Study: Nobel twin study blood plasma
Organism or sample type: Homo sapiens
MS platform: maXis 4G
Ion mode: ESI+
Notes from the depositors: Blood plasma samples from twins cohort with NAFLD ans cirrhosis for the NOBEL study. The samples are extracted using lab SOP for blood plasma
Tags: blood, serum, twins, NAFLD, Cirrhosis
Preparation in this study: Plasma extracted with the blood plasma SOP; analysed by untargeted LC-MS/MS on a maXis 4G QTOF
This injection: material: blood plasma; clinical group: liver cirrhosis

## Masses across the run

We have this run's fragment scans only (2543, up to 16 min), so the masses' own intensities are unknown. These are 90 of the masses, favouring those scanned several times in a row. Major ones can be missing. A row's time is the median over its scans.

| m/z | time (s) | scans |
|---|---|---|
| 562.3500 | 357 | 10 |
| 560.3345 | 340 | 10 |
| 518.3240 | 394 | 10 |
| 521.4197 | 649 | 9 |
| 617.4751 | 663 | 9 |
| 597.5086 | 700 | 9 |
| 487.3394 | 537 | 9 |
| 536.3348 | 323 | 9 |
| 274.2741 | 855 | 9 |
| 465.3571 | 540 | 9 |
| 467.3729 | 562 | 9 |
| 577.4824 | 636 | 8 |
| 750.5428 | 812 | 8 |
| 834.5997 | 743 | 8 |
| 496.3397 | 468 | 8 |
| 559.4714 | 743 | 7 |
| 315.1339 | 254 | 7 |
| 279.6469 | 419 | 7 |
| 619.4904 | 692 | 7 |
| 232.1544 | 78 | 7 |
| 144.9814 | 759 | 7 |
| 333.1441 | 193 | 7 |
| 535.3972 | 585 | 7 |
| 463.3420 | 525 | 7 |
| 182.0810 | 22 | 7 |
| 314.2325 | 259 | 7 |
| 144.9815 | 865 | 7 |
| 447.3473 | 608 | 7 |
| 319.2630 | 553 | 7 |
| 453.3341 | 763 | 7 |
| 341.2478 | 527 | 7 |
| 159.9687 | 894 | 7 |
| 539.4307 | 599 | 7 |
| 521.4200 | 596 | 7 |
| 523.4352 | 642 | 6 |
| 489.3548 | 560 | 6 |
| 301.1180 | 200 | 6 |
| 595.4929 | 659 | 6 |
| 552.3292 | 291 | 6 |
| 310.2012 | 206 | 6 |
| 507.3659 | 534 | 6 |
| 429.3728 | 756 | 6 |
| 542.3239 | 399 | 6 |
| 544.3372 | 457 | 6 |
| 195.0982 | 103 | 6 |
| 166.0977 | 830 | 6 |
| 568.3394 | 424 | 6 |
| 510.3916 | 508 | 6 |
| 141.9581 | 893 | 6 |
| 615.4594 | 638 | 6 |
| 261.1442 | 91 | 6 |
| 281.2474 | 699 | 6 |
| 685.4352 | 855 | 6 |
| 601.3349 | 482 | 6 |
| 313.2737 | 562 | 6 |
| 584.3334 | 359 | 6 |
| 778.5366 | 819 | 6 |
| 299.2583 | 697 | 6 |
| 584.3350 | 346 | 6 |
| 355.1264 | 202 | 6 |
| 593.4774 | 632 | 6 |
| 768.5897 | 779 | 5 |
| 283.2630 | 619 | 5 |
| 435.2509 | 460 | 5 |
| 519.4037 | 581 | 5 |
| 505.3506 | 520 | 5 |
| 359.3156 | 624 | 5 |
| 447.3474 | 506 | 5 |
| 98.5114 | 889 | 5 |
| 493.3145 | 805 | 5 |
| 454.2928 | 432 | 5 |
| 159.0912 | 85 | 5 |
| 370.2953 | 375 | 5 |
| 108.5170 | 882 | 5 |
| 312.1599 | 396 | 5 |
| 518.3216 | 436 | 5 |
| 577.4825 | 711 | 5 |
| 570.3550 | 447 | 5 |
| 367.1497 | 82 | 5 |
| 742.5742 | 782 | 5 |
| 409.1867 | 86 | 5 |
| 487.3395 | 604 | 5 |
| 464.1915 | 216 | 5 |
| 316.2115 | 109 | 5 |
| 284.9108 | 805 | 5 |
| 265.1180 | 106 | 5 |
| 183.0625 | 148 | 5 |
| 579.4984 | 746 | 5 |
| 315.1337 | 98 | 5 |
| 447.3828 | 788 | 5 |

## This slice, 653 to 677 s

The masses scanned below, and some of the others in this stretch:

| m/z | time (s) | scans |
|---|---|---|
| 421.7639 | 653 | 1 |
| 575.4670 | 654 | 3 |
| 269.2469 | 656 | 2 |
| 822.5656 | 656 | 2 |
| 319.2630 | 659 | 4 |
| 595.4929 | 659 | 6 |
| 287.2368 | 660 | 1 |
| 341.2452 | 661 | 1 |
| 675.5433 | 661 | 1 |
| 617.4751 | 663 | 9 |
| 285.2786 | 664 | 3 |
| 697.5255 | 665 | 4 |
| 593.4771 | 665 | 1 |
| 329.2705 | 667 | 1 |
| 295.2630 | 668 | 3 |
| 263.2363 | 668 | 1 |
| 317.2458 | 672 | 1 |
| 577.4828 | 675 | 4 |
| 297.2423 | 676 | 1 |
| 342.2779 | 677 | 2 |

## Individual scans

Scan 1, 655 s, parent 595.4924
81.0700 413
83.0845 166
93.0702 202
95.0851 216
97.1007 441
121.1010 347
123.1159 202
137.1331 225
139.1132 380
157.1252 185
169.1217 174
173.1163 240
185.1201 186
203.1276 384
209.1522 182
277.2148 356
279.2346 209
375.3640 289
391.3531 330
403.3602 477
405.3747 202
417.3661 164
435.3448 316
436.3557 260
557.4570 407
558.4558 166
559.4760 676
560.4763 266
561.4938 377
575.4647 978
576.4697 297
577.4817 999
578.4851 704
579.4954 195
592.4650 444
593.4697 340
Tentative composition C36H67O6+.

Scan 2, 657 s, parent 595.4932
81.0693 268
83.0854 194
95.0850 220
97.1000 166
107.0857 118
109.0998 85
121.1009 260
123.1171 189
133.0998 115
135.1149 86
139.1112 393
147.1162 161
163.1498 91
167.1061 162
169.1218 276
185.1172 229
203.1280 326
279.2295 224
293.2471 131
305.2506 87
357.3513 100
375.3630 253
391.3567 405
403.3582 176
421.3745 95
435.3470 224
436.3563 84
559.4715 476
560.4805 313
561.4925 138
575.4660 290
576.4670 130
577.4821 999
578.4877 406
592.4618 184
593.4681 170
Tentative composition C36H67O6+.
Fragment ions: 577.4821 = C36H65O5+ (H2O lost); 559.4715 = C36H63O4+ (2 H2O lost); 435.3470 = C27H47O4+; 391.3567 = C26H47O2+; 357.3513 = C26H45+; 293.2471 = C19H33O2+; 185.1172 = C10H17O3+; 169.1218 = C10H17O2+; 167.1061 = C10H15O2+; 147.1162 = C11H15+; 139.1112 = C9H15O+; 133.0998 = C10H13+; 123.1171 = C9H15+; 121.1009 = C9H13+; 107.0857 = C8H11+; 97.1000 = C7H13+; 95.0850 = C7H11+; 83.0854 = C6H11+; 81.0693 = C6H9+

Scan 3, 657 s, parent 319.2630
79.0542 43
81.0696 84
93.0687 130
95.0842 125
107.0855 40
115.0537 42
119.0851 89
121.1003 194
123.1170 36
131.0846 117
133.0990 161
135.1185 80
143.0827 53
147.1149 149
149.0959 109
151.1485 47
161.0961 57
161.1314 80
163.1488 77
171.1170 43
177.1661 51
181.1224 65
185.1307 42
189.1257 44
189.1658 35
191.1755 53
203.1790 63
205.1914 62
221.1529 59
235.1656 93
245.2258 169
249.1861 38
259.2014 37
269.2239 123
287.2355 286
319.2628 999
Tentatively the lipid FA 20:4 methyl ester (C21H34O2, [M+H]+). (p = 0.54).
Fragment ions: 319.2628 = C21H35O2+ precursor; 287.2355 = C20H31O+ (CH4O lost); 245.2258 = C18H29+ (C3H6O2 lost); 221.1529 = C14H21O2+ (C7H14 lost); 203.1790 = C15H23+; 189.1257 = C13H17O+; 181.1224 = C11H17O2+; 171.1170 = C13H15+; 161.1314 = C12H17+; 161.0961 = C11H13O+; 151.1485 = C11H19+; 149.0959 = C10H13O+; 131.0846 = C10H11+; 123.1170 = C9H15+; 121.1003 = C9H13+; 119.0851 = C9H11+; 115.0537 = C9H7+; 107.0855 = C8H11+; 95.0842 = C7H11+; 93.0687 = C7H9+; 81.0696 = C6H9+; 79.0542 = C6H7+

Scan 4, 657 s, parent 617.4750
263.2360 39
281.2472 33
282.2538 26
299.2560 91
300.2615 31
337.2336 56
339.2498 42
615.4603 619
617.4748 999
Tentative composition C36H66NaO6+. This scan alone may not settle the call.

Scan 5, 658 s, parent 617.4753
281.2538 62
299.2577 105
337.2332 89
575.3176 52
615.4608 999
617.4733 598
Tentative composition C36H66NaO6+. This scan alone may not settle the call.

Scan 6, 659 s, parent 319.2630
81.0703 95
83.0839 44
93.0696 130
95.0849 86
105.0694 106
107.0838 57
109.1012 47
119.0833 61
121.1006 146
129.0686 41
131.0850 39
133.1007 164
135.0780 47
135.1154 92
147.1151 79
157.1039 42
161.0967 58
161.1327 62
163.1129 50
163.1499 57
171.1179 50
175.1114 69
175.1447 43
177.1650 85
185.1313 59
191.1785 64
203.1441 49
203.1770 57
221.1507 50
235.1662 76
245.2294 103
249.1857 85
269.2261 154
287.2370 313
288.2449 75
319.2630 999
Tentatively the lipid FA 20:4 methyl ester (C21H34O2, [M+H]+). (p = 0.55).
Fragment ions: 319.2630 = C21H35O2+ precursor; 288.2449 = C20H32O+•; 287.2370 = C20H31O+ (CH4O lost); 269.2261 = C20H29+; 191.1785 = C14H23+; 175.1114 = C12H15O+; 161.1327 = C12H17+; 135.1154 = C10H15+; 133.1007 = C10H13+; 131.0850 = C10H11+; 129.0686 = C10H9+; 121.1006 = C9H13+; 109.1012 = C8H13+; 105.0694 = C8H9+; 95.0849 = C7H11+; 93.0696 = C7H9+; 81.0703 = C6H9+

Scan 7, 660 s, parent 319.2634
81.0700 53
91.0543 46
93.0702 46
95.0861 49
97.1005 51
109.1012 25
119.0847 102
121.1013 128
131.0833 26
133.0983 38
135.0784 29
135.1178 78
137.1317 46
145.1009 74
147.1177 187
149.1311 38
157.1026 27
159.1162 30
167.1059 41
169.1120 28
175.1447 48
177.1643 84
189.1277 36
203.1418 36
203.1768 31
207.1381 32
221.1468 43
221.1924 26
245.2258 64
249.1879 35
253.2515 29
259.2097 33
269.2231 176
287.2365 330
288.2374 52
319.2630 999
Tentatively the lipid FA 20:4 methyl ester (C21H34O2, [M+H]+). (p = 0.52).
Fragment ions: 319.2630 = C21H35O2+ precursor; 287.2365 = C20H31O+ (CH4O lost); 253.2515 = C17H33O+ (C4H2O lost); 245.2258 = C18H29+ (C3H6O2 lost); 207.1381 = C13H19O2+; 203.1418 = C14H19O+; 167.1059 = C10H15O2+; 159.1162 = C12H15+; 149.1311 = C11H17+; 145.1009 = C11H13+; 137.1317 = C10H17+; 121.1013 = C9H13+; 119.0847 = C9H11+; 109.1012 = C8H13+; 97.1005 = C7H13+; 95.0861 = C7H11+; 93.0702 = C7H9+; 91.0543 = C7H7+; 81.0700 = C6H9+

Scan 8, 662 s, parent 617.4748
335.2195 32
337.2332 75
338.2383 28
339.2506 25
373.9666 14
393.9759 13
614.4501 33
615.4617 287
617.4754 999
Tentative composition C36H66NaO6+. This scan alone may not settle the call.

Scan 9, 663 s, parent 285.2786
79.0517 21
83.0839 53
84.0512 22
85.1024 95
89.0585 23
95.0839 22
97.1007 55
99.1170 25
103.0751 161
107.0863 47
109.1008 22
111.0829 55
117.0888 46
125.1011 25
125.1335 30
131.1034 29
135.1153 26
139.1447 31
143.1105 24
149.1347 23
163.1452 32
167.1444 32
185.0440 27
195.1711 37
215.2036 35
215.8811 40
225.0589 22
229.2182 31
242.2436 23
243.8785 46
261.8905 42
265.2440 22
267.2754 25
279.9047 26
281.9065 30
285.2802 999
Fragments with one fitting formula: 103.0751 C5H11O2+, 99.1170 C7H15+, 97.1007 C7H13+. No confident formula. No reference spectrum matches.

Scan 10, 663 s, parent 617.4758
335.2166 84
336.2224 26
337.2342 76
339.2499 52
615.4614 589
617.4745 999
Tentative composition C36H66NaO6+. This scan alone may not settle the call.

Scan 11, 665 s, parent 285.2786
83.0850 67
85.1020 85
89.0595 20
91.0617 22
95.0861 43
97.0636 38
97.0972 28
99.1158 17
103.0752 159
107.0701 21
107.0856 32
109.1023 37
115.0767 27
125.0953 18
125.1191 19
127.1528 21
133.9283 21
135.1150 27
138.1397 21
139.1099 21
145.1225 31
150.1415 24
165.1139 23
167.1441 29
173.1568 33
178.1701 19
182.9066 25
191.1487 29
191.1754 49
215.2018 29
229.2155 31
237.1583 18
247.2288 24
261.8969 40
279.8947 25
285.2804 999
Precursor loses C4H8 to 229.2155. Fragments with one fitting formula: 103.0752 C5H11O2+, 99.1158 C7H15+, 89.0595 C4H9O2+, 83.0850 C6H11+. No confident formula. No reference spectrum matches.

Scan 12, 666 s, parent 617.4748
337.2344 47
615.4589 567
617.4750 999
Tentative composition C36H66NaO6+. This scan alone may not settle the call.

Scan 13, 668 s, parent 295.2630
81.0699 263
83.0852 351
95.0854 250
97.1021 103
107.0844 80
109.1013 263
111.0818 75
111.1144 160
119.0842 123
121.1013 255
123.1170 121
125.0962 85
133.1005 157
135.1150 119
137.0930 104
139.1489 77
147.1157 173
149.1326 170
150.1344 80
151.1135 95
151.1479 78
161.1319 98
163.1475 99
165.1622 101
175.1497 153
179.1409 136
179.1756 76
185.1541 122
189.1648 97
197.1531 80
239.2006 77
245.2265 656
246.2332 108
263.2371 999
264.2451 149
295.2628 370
The ion is C19H35O2+. (p = 1.00). Class: Fatty Acyls.
Fragment ions: 295.2628 = C19H35O2+ precursor; 246.2332 = C18H30+•; 245.2265 = C18H29+; 239.2006 = C15H27O2+ (C4H8 lost); 197.1531 = C12H21O2+ (C7H14 lost); 165.1622 = C12H21+; 163.1475 = C12H19+; 161.1319 = C12H17+; 151.1479 = C11H19+; 149.1326 = C11H17+; 147.1157 = C11H15+; 133.1005 = C10H13+; 125.0962 = C8H13O+; 123.1170 = C9H15+; 121.1013 = C9H13+; 119.0842 = C9H11+; 109.1013 = C8H13+; 107.0844 = C8H11+; 95.0854 = C7H11+; 83.0852 = C6H11+; 81.0699 = C6H9+

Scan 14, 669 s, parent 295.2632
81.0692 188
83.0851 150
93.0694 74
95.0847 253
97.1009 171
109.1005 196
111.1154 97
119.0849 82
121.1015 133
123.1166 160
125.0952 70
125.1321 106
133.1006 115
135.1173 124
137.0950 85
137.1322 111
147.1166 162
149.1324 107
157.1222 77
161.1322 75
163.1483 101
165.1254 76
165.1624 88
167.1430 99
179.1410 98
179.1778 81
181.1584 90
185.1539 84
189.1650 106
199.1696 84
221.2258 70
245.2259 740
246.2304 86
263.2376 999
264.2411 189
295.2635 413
The ion is C19H35O2+. (p = 1.00). Class: Fatty Acyls.
Fragment ions: 295.2635 = C19H35O2+ precursor; 245.2259 = C18H29+; 221.2258 = C16H29+ (C3H6O2 lost); 181.1584 = C12H21O+; 179.1778 = C13H23+; 167.1430 = C11H19O+; 165.1624 = C12H21+; 163.1483 = C12H19+; 161.1322 = C12H17+; 157.1222 = C9H17O2+; 149.1324 = C11H17+; 147.1166 = C11H15+; 137.1322 = C10H17+; 137.0950 = C9H13O+; 133.1006 = C10H13+; 125.1321 = C9H17+; 125.0952 = C8H13O+; 123.1166 = C9H15+; 121.1015 = C9H13+; 119.0849 = C9H11+; 111.1154 = C8H15+; 109.1005 = C8H13+; 97.1009 = C7H13+; 95.0847 = C7H11+; 93.0694 = C7H9+; 83.0851 = C6H11+; 81.0692 = C6H9+

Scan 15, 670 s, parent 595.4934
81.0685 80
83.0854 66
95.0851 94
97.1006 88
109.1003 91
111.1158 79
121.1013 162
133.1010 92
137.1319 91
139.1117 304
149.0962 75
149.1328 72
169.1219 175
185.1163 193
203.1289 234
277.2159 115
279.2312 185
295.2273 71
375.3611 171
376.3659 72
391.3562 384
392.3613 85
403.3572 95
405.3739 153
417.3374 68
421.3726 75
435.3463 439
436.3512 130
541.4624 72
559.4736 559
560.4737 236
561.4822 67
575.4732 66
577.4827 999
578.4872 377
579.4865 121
Tentative composition C36H67O6+. (p = 0.83).
Fragment ions: 577.4827 = C36H65O5+ (H2O lost); 435.3463 = C27H47O4+; 403.3572 = C27H47O2+; 391.3562 = C26H47O2+; 375.3611 = C26H47O+; 279.2312 = C18H31O2+; 277.2159 = C18H29O2+; 185.1163 = C10H17O3+; 169.1219 = C10H17O2+; 149.1328 = C11H17+; 149.0962 = C10H13O+; 139.1117 = C9H15O+; 137.1319 = C10H17+; 133.1010 = C10H13+; 121.1013 = C9H13+; 111.1158 = C8H15+; 109.1003 = C8H13+; 97.1006 = C7H13+; 95.0851 = C7H11+; 83.0854 = C6H11+

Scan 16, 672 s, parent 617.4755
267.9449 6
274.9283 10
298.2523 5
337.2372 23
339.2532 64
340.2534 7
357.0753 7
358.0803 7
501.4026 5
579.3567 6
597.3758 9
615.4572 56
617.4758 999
C36H66NaO6+; most likely C36H66O6 as [M+Na]+. No structure assigned.

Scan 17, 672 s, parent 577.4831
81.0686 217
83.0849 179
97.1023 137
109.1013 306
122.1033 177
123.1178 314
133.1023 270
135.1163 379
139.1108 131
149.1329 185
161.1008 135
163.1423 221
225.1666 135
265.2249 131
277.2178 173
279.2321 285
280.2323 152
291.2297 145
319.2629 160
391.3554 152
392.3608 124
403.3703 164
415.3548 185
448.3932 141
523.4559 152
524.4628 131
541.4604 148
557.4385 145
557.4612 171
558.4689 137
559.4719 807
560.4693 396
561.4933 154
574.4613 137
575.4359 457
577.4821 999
Tentative composition C36H65O5+.

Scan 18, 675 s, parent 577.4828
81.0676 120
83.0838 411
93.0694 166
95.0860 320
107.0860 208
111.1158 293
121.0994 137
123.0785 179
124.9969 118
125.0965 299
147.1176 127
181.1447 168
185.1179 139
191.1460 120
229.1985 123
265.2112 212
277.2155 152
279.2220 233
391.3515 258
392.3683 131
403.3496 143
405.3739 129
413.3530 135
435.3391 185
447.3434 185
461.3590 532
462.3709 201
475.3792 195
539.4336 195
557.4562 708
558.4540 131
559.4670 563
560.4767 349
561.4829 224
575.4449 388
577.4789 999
Tentative composition C36H65O5+.

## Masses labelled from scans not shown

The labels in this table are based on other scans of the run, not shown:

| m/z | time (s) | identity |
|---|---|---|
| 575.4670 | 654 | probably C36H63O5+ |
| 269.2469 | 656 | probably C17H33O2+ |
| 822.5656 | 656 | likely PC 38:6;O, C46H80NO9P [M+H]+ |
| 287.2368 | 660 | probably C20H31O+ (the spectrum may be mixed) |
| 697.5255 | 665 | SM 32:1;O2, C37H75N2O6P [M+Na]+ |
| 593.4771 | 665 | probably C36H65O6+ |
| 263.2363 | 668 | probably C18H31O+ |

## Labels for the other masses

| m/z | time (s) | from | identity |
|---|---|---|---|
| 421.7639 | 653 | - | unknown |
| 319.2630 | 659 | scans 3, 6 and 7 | tentatively FA 20:4 methyl ester, C21H34O2 [M+H]+ |
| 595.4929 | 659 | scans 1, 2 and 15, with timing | probably [M+H]+ of the molecule that gives 617.4751 (C36H66O6) |
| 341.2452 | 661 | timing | probably [M+Na]+ of the molecule that gives 319.2630 (tentatively FA 20:4 methyl ester) |
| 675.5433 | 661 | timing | probably [M+H]+ of the molecule that gives 697.5255 (SM 32:1;O2) |
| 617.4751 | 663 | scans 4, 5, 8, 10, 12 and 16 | probably C36H66O6 [M+Na]+ |
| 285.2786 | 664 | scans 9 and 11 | unknown |
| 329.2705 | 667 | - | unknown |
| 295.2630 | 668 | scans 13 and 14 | C19H35O2+ |
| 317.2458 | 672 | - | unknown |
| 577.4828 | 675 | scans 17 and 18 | tentatively C36H65O5+ |
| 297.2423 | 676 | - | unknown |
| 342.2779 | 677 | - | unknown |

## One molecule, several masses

- At 659 s, 2 masses probably come from one molecule, tentatively FA 20:4 methyl ester (C21H34O2): 319.2630 [M+H]+ and 341.2452 [M+Na]+.
- At 663 s, 2 masses probably come from one molecule, C36H66O6: 617.4751 [M+Na]+ and 595.4929 [M+H]+.
- At 665 s, 2 masses probably come from one molecule, SM 32:1;O2 (C37H75N2O6P): 697.5255 [M+Na]+ and 675.5433 [M+H]+.